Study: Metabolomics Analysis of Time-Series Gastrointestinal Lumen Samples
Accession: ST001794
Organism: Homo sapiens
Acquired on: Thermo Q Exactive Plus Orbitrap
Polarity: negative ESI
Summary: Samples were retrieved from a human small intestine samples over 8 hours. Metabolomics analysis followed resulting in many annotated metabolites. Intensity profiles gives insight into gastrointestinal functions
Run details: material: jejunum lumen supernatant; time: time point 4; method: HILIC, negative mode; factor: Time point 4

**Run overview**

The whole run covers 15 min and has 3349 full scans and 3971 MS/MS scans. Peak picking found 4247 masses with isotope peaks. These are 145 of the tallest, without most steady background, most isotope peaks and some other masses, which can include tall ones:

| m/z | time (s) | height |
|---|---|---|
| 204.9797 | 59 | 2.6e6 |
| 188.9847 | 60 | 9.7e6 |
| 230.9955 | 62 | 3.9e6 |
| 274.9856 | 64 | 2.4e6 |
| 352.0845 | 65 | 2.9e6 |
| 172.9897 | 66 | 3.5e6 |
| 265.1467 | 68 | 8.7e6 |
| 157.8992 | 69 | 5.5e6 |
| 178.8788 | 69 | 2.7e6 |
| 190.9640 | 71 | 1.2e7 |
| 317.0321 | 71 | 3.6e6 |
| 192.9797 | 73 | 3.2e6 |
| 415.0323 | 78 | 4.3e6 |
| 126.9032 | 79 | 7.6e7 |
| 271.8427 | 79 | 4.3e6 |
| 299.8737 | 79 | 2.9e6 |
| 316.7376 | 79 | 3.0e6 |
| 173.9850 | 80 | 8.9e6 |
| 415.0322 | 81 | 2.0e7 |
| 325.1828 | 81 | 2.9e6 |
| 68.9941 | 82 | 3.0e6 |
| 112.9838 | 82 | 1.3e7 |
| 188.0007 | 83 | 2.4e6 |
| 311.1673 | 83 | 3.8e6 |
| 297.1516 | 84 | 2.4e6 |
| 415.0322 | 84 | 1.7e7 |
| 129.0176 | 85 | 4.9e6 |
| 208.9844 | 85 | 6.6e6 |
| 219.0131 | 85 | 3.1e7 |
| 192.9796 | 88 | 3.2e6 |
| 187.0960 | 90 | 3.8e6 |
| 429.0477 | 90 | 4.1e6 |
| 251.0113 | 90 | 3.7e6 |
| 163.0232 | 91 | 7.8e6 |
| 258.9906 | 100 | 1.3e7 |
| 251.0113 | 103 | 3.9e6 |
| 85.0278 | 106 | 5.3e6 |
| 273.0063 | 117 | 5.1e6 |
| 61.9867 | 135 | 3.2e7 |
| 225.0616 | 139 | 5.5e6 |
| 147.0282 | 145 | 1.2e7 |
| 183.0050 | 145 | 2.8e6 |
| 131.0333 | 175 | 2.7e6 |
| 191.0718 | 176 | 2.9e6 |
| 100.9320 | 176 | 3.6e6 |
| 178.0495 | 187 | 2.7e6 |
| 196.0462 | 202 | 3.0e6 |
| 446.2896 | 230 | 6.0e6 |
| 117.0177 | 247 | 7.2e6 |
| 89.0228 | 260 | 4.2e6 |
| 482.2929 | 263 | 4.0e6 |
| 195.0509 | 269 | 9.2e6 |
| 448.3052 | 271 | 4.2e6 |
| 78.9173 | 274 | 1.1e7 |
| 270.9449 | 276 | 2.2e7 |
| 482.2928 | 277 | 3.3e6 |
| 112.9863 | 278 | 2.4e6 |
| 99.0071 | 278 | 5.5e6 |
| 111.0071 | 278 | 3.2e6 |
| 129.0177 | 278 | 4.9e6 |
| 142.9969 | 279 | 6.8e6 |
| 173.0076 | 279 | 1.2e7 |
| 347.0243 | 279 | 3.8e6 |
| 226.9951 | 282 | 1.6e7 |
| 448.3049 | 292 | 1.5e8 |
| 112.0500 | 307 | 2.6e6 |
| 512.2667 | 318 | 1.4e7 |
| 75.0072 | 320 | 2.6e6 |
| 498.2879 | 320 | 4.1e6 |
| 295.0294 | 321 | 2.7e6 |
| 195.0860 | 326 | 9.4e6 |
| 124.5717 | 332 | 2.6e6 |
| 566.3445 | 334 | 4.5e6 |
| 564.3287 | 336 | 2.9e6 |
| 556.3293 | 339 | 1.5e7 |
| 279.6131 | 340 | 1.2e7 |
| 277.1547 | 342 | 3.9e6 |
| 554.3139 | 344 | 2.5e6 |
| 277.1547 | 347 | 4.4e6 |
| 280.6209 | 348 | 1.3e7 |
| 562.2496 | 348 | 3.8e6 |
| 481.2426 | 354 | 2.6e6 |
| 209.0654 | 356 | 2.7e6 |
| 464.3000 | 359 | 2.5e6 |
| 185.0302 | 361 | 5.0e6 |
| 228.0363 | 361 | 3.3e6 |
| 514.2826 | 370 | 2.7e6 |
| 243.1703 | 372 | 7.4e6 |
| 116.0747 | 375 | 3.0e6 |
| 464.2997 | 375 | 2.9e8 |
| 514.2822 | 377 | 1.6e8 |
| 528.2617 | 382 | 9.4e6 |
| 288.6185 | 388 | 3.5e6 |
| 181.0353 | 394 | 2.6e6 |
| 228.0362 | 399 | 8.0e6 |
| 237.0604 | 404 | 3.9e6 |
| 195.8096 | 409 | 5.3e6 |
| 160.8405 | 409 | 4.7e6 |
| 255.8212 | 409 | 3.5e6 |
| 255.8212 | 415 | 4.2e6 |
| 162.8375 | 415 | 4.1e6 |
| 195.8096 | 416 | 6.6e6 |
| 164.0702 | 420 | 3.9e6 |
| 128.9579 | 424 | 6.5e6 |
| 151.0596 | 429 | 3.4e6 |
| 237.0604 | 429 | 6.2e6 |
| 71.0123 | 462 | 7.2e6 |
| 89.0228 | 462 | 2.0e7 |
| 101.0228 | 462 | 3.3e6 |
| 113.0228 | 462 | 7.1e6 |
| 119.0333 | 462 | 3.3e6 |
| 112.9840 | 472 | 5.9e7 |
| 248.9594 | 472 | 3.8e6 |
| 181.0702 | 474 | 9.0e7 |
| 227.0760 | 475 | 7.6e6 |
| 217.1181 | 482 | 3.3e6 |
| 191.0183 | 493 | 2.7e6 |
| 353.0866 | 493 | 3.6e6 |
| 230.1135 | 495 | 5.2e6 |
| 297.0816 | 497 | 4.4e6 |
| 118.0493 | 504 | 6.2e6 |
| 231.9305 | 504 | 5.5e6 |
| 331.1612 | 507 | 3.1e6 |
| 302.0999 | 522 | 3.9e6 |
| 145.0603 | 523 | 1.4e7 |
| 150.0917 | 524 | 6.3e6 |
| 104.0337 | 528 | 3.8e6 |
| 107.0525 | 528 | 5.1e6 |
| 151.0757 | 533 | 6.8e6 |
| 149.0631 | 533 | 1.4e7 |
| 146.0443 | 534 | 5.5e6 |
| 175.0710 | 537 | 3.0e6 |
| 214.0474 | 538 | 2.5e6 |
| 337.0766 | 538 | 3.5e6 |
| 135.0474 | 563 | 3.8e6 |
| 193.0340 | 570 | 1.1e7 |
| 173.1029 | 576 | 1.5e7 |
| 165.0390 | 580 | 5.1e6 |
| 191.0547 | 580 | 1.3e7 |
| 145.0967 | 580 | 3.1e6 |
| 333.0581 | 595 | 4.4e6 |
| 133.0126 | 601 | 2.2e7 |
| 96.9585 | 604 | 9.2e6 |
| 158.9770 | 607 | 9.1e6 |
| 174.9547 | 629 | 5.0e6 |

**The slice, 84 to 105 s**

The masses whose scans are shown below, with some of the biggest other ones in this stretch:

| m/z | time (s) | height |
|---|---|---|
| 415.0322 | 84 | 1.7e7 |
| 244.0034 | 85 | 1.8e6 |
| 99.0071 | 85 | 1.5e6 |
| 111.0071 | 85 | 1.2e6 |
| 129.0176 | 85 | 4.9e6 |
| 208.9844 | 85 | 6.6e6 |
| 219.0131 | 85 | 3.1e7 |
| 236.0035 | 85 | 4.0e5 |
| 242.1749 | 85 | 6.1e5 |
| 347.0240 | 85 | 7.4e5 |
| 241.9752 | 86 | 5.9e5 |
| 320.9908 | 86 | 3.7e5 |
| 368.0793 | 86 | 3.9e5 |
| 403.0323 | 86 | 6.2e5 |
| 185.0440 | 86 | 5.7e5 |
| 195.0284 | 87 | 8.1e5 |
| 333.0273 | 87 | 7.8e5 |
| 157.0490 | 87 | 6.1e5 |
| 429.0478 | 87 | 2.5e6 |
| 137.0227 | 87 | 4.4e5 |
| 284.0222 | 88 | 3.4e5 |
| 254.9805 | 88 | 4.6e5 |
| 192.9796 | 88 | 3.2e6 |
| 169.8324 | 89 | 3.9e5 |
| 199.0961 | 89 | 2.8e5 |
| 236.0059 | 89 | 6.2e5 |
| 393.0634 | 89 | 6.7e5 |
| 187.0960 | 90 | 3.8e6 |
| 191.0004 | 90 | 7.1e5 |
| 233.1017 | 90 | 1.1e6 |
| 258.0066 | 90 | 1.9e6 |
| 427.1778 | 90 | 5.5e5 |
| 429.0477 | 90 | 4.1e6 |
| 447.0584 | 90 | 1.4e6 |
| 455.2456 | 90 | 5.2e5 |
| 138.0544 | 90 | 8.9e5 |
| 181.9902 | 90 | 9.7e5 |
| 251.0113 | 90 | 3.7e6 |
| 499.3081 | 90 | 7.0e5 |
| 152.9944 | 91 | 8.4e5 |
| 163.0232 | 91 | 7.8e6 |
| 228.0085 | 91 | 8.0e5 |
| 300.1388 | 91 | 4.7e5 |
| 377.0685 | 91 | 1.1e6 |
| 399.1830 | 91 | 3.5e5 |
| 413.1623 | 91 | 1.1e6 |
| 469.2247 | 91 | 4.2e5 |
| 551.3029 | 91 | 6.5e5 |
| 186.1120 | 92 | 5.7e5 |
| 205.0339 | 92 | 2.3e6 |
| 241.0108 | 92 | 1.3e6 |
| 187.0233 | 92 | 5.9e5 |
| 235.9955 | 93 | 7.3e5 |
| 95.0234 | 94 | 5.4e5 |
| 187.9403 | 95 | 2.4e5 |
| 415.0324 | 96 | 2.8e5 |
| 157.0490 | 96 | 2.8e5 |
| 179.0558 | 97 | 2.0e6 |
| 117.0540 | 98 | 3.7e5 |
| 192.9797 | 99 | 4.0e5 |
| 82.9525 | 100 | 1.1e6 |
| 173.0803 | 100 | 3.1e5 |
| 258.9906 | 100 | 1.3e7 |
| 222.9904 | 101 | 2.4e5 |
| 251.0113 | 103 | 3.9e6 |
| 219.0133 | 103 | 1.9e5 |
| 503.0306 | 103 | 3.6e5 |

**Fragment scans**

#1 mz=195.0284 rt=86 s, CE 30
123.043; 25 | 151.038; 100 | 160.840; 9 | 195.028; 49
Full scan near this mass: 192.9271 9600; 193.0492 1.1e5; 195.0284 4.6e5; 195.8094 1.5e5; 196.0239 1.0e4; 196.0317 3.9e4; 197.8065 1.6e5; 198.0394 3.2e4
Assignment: Ion C9H7O5-, likely [M-H]- of C9H8O5; structure open.
Fragment ions:
123.043 C7H7O2- loss of C2O3
151.038 C8H7O3- loss of CO2
195.028 C9H7O5- (precursor)

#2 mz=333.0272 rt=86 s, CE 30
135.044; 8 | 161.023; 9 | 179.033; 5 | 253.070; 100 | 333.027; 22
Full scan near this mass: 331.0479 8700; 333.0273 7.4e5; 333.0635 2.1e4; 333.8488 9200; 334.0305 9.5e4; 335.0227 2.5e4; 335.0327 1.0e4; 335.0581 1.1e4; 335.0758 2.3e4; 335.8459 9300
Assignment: Ion C12H13O9S-, likely [M-H]- of C12H14O9S; structure open.
Candidates for C12H14O9S [M-H]-, with the chance of each:
7% O=C(C=Cc1ccc(O)c(O)c1)OCC(CO)OS(=O)(=O)O (in silico)
5% O=C(C=Cc1ccc(O)c(O)c1)OCC(O)COS(=O)(=O)O (in silico)
88% not listed
Fragment ions:
135.044 C8H7O2-
161.023 C9H5O3-
179.033 C9H7O4-
253.070 C12H13O6- loss of SO3
333.027 C12H13O9S- (precursor)

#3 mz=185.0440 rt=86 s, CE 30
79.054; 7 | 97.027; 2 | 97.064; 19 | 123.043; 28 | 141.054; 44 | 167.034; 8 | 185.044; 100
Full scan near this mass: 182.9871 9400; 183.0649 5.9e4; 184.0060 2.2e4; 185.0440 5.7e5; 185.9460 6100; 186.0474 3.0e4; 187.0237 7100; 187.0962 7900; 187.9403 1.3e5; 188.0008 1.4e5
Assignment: Ion C8H9O5-, likely [M-H]- of C8H10O5; structure open.
Candidates for C8H10O5 [M-H]-, with the chance of each:
14% Endothall, O=C(O)C1C2CCC(O2)C1C(=O)O
10% 3-(2-hydroxy-4-methyl-5-oxo-2H-furan-3-yl)propanoic acid, CC1=C(CCC(=O)O)C(O)OC1=O
4% O=C(O)C1=CC(O)CC(C(=O)O)C1 (in silico)
72% not listed
Fragment ions:
79.054 C6H7-
97.027 C5H5O2- loss of C3H4O3
97.064 C6H9O- loss of C2O4
123.043 C7H7O2- loss of CH2O3
141.054 C7H9O3- loss of CO2
167.034 C8H7O4- loss of H2O
185.044 C8H9O5- (precursor)

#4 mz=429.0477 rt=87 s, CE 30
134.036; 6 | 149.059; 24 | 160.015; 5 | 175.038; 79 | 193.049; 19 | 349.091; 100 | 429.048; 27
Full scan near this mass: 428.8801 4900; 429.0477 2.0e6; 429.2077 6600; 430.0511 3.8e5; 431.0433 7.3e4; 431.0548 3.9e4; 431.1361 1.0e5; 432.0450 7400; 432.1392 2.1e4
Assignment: Ion C17H17O11S-, likely [M-H]- of C17H18O11S; structure open. Class: Cinnamic acids and derivatives.
Candidates for C17H18O11S [M-H]-, with the chance of each:
13% COc1cc(C=CC(=O)OC2CC3(O)CC(OC3=O)C2O)ccc1OS(=O)(=O)O (in silico)
4% COc1cc(C=CC(=O)OC2C(O)CC3(O)CC2OC3=O)ccc1OS(=O)(=O)O (in silico)
3% COc1cc(C=CC(=O)OC2CC(C(=O)O)=CC(O)C2OS(=O)(=O)O)ccc1O (in silico)
80% not listed
Fragment ions:
149.059 C9H9O2-
175.038 C10H7O3-
193.049 C10H9O4-
349.091 C17H17O8- loss of SO3
429.048 C17H17O11S- (precursor)

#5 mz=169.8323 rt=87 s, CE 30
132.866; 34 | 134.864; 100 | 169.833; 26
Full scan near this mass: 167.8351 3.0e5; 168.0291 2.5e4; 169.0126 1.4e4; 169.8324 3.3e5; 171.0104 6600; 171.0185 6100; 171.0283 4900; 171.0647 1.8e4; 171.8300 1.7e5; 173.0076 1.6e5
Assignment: Likely inorganic or metal-containing ion. This scan alone may not settle the call.

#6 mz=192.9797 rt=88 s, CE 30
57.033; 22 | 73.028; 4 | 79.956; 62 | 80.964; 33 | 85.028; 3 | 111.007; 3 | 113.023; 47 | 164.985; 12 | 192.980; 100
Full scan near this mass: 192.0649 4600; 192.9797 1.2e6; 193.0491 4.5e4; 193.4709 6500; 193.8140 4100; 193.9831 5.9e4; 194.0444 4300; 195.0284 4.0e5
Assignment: Ion C5H5O6S-, likely [M-H]- of C5H6O6S; structure open.
Fragment ions:
57.033 C3H5O-
73.028 C3H5O2-
80.964 HO3S-
85.028 C4H5O2-
111.007 C5H3O3- loss of H2O3S
113.023 C5H5O3- loss of SO3
164.985 C4H5O5S- loss of CO
192.980 C5H5O6S- (precursor)

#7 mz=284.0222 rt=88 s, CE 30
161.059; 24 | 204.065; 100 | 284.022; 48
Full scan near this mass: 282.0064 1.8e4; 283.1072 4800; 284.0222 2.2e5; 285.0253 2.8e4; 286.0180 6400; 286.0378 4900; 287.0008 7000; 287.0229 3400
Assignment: Ion C11H10NO6S-, likely [M-H]- of C11H11NO6S; structure open.
Fragment ions:
161.059 C10H9O2-
204.065 C11H10NO3- loss of SO3
284.022 C11H10NO6S- (precursor)

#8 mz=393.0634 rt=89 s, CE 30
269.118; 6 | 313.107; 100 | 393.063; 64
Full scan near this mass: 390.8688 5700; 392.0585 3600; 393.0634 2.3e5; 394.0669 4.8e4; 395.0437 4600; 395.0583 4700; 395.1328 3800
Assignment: Ion C18H17O8S-, likely [M-H]- of C18H18O8S; structure open.
Fragment ions:
269.118 C17H17O3-
313.107 C18H17O5- loss of SO3
393.063 C18H17O8S- (precursor)

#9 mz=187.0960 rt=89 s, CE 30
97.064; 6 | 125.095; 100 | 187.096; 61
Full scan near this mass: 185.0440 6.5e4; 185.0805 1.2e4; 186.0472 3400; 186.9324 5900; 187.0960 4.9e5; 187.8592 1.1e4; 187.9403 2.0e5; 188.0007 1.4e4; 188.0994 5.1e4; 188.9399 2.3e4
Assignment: C9H16O4, seen as [M-H]-. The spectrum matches Azelaic acid, O=C(O)CCCCCCCC(=O)O (MSI level 2). Shorthand FA 9:1;O2.
Fragment ions:
97.064 C6H9O- loss of C3H6O3
125.095 C8H13O- loss of CH2O3
187.096 C9H15O4- (precursor)

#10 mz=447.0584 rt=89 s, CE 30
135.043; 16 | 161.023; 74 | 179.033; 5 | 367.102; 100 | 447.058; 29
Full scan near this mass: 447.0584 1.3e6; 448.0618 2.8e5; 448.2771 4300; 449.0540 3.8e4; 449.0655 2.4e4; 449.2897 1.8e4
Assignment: Ion C17H19O12S-, likely [M-H]- of C17H20O12S; structure open.
Fragment ions:
135.043 C8H7O2-
161.023 C9H5O3-
179.033 C9H7O4-
367.102 C17H19O9- loss of SO3
447.058 C17H19O12S- (precursor)

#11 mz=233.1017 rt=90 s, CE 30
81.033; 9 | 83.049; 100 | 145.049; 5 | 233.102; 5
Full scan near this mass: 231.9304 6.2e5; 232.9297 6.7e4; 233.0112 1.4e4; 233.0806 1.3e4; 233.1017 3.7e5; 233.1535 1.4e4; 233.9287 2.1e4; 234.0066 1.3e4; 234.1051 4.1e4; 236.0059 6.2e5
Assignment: Comes out with scan 9, and the two masses fit one molecule, C9H16O4, as [M-H]- there and [M+HCOO]- here. That would make the ion C10H17O6-.
Fragment ions:
81.033 C5H5O-
83.049 C5H7O-
145.049 C6H9O4- loss of C4H8O2
233.102 C10H17O6- (precursor)

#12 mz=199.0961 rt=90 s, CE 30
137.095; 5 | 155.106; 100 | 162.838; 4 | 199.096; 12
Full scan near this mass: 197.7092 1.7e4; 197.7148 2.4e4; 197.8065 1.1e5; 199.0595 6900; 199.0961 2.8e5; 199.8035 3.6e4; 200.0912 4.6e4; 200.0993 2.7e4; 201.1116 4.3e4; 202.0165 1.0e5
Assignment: Ion C10H15O4-, likely [M-H]- of C10H16O4; structure open.
Candidates for C10H16O4 [M-H]-, with the chance of each:
37% 2,7-dimethyloct-4-enedioic acid, CC(CC=CCC(C)C(=O)O)C(=O)O
63% not listed
Fragment ions:
137.095 C9H13O- loss of CH2O3
155.106 C9H15O2- loss of CO2
199.096 C10H15O4- (precursor)

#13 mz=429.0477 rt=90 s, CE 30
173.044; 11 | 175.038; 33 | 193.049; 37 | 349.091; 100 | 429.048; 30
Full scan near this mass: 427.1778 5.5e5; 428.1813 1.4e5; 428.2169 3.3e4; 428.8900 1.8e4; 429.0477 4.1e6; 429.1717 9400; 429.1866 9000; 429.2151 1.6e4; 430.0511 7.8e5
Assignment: Ion C17H17O11S-, likely [M-H]- of C17H18O11S; structure open.
Candidates for C17H18O11S [M-H]-, with the chance of each:
13% COc1cc(C=CC(=O)OC2CC3(O)CC(OC3=O)C2O)ccc1OS(=O)(=O)O (in silico)
4% COc1cc(C=CC(=O)OC2C(O)CC3(O)CC2OC3=O)ccc1OS(=O)(=O)O (in silico)
3% COc1cc(C=CC(=O)OC2CC(C(=O)O)=CC(O)C2OS(=O)(=O)O)ccc1O (in silico)
80% not listed
Fragment ions:
173.044 C7H9O5-
175.038 C10H7O3-
193.049 C10H9O4-
349.091 C17H17O8- loss of SO3
429.048 C17H17O11S- (precursor)

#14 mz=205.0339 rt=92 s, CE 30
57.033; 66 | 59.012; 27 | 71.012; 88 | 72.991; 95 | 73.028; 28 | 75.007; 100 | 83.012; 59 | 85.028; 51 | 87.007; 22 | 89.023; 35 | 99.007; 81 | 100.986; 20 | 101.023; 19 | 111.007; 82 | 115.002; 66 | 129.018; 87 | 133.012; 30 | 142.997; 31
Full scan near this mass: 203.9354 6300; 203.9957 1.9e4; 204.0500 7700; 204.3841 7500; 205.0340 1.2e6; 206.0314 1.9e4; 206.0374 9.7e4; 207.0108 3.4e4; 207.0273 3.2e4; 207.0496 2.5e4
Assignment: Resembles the [M-H-H2O]- spectrum of Gluconic acid (O=C(O)C(O)C(O)C(O)C(O)CO, m/z 177.0405); the precursor differs by +CO. (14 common, 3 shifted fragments) That gives C7H9O7-. The formula is firmer than the structure.
Fragment ions:
57.033 C3H5O-
59.012 C2H3O2-
71.012 C3H3O2-
72.991 C2HO3-
73.028 C3H5O2-
75.007 C2H3O3-
83.012 C4H3O2-
85.028 C4H5O2-
87.007 C3H3O3-
89.023 C3H5O3-
99.007 C4H3O3-
100.986 C3HO4-
101.023 C4H5O3-
111.007 C5H3O3- loss of C2H6O4
115.002 C4H3O4- loss of C3H6O3
129.018 C5H5O4- loss of C2H4O3

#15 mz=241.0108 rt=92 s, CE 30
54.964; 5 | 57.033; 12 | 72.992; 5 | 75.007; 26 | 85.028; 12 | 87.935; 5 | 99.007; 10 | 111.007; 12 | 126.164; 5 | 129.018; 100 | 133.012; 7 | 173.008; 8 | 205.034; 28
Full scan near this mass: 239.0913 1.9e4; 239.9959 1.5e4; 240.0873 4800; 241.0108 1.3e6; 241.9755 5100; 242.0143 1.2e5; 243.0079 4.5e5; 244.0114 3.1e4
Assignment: Ion C7H10ClO7-, likely [M+Cl]- of C7H10O7; structure open. Another ion of the same compound would help confirm this.
Fragment ions:
57.033 C3H5O-
72.992 C2HO3-
75.007 C2H3O3-
85.028 C4H5O2-
99.007 C4H3O3-
111.007 C5H3O3-
129.018 C5H5O4-
133.012 C4H5O5-
173.008 C6H5O6-
205.034 C7H9O7- loss of HCl

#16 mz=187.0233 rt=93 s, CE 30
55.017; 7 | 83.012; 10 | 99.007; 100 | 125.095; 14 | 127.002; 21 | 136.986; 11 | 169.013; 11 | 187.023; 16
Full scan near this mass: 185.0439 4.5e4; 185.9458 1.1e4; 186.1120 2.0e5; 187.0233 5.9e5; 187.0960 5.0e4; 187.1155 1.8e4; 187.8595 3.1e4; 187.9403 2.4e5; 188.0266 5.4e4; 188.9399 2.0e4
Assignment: The ion is C7H7O6-.
Fragment ions:
55.017 C3H3O-
83.012 C4H3O2-
99.007 C4H3O3- loss of C3H4O3
127.002 C5H3O4- loss of C2H4O2
169.013 C7H5O5- loss of H2O
187.023 C7H7O6- (precursor)

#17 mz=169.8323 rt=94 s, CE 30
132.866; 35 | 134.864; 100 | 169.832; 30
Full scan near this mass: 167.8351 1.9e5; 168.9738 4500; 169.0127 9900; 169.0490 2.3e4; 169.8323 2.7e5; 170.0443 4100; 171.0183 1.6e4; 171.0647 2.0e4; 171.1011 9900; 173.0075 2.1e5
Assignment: Likely inorganic or metal-containing ion. This scan alone may not settle the call.

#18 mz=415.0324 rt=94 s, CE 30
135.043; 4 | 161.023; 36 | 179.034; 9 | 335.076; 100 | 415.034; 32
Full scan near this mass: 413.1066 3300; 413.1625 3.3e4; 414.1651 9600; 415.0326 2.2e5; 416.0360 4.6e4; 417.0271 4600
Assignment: Tentative composition C16H15O11S-.
Candidates for C16H16O11S [M-H]-, with the chance of each:
27% O=C(C=Cc1ccc(O)c(O)c1)OC1CC(C(=O)O)=CC(O)C1OS(=O)(=O)O
73% not listed
Fragment ions:
135.043 C8H7O2-
161.023 C9H5O3-
179.034 C9H7O4-
335.076 C16H15O8- loss of SO3
415.034 C16H15O11S- (precursor)

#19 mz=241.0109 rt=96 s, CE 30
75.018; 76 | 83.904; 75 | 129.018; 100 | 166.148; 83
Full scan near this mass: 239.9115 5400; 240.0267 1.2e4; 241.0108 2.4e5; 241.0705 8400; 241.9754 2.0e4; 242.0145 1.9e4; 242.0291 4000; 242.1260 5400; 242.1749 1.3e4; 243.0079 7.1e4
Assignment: The ion is C7H10ClO7-. Another ion of the same compound would help confirm this. Much of the strong signal is not assigned to this ion.

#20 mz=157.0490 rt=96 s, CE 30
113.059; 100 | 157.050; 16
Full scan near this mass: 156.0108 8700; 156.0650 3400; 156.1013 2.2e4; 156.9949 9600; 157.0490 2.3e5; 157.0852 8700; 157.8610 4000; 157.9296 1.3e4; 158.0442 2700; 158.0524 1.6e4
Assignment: Ion C7H9O4-, likely [M-H]- of C7H10O4; structure open. This scan alone may not settle the call.
Fragment ions:
113.059 C6H9O2- loss of CO2
157.050 C7H9O4- (precursor)

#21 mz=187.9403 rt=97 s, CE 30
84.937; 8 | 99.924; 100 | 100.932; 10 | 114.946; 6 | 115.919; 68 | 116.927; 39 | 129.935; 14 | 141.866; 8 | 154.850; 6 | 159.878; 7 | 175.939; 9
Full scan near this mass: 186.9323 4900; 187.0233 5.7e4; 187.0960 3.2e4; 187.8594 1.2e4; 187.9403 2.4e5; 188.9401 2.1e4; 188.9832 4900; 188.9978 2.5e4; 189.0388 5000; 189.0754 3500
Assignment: Likely inorganic or metal-containing ion.

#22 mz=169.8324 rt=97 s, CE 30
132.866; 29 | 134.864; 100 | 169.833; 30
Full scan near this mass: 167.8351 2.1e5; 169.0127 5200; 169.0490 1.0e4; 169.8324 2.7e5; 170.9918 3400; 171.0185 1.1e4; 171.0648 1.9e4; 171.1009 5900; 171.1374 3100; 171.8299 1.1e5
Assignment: Likely inorganic or metal-containing ion. This scan alone may not settle the call.

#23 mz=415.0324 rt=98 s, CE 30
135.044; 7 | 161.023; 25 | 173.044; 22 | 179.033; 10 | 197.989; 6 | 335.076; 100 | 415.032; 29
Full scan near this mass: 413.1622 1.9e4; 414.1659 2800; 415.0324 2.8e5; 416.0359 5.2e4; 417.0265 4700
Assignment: Tentative composition C16H15O11S-.
Candidates for C16H16O11S [M-H]-, with the chance of each:
27% O=C(C=Cc1ccc(O)c(O)c1)OC1CC(C(=O)O)=CC(O)C1OS(=O)(=O)O
73% not listed
Fragment ions:
135.044 C8H7O2-
161.023 C9H5O3-
173.044 C7H9O5-
179.033 C9H7O4-
335.076 C16H15O8- loss of SO3
415.032 C16H15O11S- (precursor)

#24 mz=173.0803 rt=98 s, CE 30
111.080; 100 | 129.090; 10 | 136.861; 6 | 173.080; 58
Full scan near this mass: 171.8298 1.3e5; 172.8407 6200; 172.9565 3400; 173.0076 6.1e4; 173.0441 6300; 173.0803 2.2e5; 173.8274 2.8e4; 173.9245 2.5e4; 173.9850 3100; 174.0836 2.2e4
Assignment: The ion is C8H13O4-.
Fragment ions:
111.080 C7H11O- loss of CH2O3
129.090 C7H13O2- loss of CO2
173.080 C8H13O4- (precursor)

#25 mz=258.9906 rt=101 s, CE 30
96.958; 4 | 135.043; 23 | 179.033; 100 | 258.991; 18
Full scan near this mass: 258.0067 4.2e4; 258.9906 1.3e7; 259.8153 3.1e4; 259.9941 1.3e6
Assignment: Ion C9H7O7S-, likely [M-H]- of C9H8O7S; structure open.
Fragment ions:
96.958 HO4S-
135.043 C8H7O2-
179.033 C9H7O4- loss of SO3
258.991 C9H7O7S- (precursor)

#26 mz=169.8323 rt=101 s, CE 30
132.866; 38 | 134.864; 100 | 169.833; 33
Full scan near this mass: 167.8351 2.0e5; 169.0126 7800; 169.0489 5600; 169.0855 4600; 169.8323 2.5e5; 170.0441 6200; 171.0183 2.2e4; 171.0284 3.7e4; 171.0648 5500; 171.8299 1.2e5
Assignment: Likely inorganic or metal-containing ion. This scan alone may not settle the call.

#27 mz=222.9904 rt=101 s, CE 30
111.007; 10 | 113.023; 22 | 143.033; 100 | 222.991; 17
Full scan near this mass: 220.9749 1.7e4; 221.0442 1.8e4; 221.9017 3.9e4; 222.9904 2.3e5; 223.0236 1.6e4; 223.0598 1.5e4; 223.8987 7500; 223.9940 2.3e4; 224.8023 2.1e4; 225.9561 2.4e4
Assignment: Tentative composition C6H7O7S-.
Fragment ions:
111.007 C5H3O3-
113.023 C5H5O3-
143.033 C6H7O4- loss of SO3
222.991 C6H7O7S- (precursor)

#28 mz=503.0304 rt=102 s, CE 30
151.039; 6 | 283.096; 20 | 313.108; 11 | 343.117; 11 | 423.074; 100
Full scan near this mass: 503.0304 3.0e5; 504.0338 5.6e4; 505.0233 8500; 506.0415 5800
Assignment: Ion C19H19O12S2-, likely [M-H]- of C19H20O12S2; structure open.
Candidates for C19H20O12S2 [M-H]-, with the chance of each:
7% COc1cc(C2OCC3C(c4ccc(OS(=O)(=O)O)c(O)c4)OCC23)ccc1OS(=O)(=O)O (in silico)
6% COc1cc(C2OCC3C(c4ccc(O)c(OS(=O)(=O)O)c4)OCC23)ccc1OS(=O)(=O)O (in silico)
3% COc1cc(C2OCC3C(c4ccc(OS(=O)(=O)O)c(OS(=O)(=O)O)c4)OCC23)ccc1O (in silico)
84% not listed
Fragment ions:
151.039 C8H7O3-
313.108 C18H17O5-
423.074 C19H19O9S- loss of SO3

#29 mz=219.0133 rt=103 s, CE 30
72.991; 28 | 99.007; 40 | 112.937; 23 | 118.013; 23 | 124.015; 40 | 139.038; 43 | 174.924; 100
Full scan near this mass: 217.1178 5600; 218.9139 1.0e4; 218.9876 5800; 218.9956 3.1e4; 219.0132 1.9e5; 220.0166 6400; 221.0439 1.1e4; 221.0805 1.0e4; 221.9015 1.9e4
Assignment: The ion is C7H7O8-. This scan alone may not settle the call. Much of the strong signal is not assigned to this ion.

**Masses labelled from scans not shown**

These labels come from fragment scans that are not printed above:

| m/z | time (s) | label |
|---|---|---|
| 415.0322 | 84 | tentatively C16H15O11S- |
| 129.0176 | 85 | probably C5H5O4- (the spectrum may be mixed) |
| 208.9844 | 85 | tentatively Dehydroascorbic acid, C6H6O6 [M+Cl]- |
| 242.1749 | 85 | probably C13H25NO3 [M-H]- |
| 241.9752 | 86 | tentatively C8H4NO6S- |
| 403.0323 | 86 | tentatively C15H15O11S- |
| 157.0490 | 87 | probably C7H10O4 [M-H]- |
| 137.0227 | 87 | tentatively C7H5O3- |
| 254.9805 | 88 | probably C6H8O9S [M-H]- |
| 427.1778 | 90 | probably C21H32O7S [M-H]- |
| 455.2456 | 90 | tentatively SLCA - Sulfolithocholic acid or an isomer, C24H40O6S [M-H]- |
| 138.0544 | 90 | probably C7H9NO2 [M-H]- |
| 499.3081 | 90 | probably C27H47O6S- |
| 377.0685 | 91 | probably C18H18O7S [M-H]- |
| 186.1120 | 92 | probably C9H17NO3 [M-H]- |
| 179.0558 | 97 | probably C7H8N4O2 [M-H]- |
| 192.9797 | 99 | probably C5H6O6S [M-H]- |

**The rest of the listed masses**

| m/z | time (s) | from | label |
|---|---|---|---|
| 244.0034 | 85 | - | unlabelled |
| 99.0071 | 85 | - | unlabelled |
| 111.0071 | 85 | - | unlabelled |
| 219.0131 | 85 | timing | probably [M+HCOO]- of the molecule that gives 208.9844 (tentatively Dehydroascorbic acid) |
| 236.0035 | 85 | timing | probably [M+NO3]- of the molecule that gives 208.9844 (tentatively Dehydroascorbic acid) |
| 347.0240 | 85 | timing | probably [2M-H]- of the molecule that gives 208.9844 (tentatively Dehydroascorbic acid) |
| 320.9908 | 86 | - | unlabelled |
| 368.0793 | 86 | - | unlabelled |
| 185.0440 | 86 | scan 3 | probably C8H10O5 [M-H]- |
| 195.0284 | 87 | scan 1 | probably C9H8O5 [M-H]- |
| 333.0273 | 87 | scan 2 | probably C12H14O9S [M-H]- |
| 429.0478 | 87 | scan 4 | probably C17H18O11S [M-H]- |
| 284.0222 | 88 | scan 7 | probably C11H11NO6S [M-H]- |
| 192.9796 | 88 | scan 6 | probably C5H6O6S [M-H]- |
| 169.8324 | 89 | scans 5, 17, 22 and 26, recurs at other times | probably an inorganic or metal-containing ion (perhaps background, or a peak's tail) |
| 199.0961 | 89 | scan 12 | probably C10H16O4 [M-H]- |
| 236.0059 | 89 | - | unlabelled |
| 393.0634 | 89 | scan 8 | probably C18H18O8S [M-H]- |
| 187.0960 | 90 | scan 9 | putatively Azelaic acid, C9H16O4 [M-H]- |
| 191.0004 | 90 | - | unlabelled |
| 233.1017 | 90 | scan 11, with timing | probably [M+HCOO]- of the molecule that gives 187.0960 (putatively Azelaic acid) |
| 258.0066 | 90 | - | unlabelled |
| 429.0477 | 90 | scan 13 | probably C17H18O11S [M-H]- |
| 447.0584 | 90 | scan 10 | probably C17H20O12S [M-H]- |
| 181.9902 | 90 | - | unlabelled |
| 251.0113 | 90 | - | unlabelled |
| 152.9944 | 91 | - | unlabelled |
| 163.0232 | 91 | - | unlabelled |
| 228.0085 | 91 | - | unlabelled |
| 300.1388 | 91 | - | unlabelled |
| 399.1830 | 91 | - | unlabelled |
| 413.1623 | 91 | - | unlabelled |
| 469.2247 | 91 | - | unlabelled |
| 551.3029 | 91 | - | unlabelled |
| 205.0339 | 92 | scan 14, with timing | probably [M-H]- of the molecule that gives 241.0108 (C7H10O7) |
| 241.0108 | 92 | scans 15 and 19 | probably C7H10O7 [M+Cl]- |
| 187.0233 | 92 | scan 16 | C7H7O6- |
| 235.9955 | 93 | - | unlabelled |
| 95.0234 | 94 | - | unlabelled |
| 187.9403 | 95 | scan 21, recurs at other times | probably an inorganic or metal-containing ion (perhaps background, or a peak's tail) |
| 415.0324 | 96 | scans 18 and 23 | tentatively C16H15O11S- |
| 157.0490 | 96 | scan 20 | probably C7H10O4 [M-H]- |
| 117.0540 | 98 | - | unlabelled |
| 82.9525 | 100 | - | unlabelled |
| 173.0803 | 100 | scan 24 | C8H13O4- |
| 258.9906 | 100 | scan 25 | probably C9H8O7S [M-H]- |
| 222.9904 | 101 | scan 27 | tentatively C6H7O7S- |
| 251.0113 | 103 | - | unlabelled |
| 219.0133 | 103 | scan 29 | probably C7H7O8- (the spectrum may be mixed) |
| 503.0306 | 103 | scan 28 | probably C19H20O12S2 [M-H]- |

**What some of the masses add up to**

- At 85 s, 4 masses probably come from one molecule, tentatively Dehydroascorbic acid (C6H6O6): 208.9844 [M+Cl]-, 219.0131 [M+HCOO]-, 236.0035 [M+NO3]- and 347.0240 [2M-H]-.
- At 90 s, 2 masses probably come from one molecule, putatively Azelaic acid (C9H16O4): 187.0960 [M-H]- and 233.1017 [M+HCOO]-.
- At 92 s, 2 masses probably come from one molecule, C7H10O7: 241.0108 [M+Cl]- and 205.0339 [M-H]-.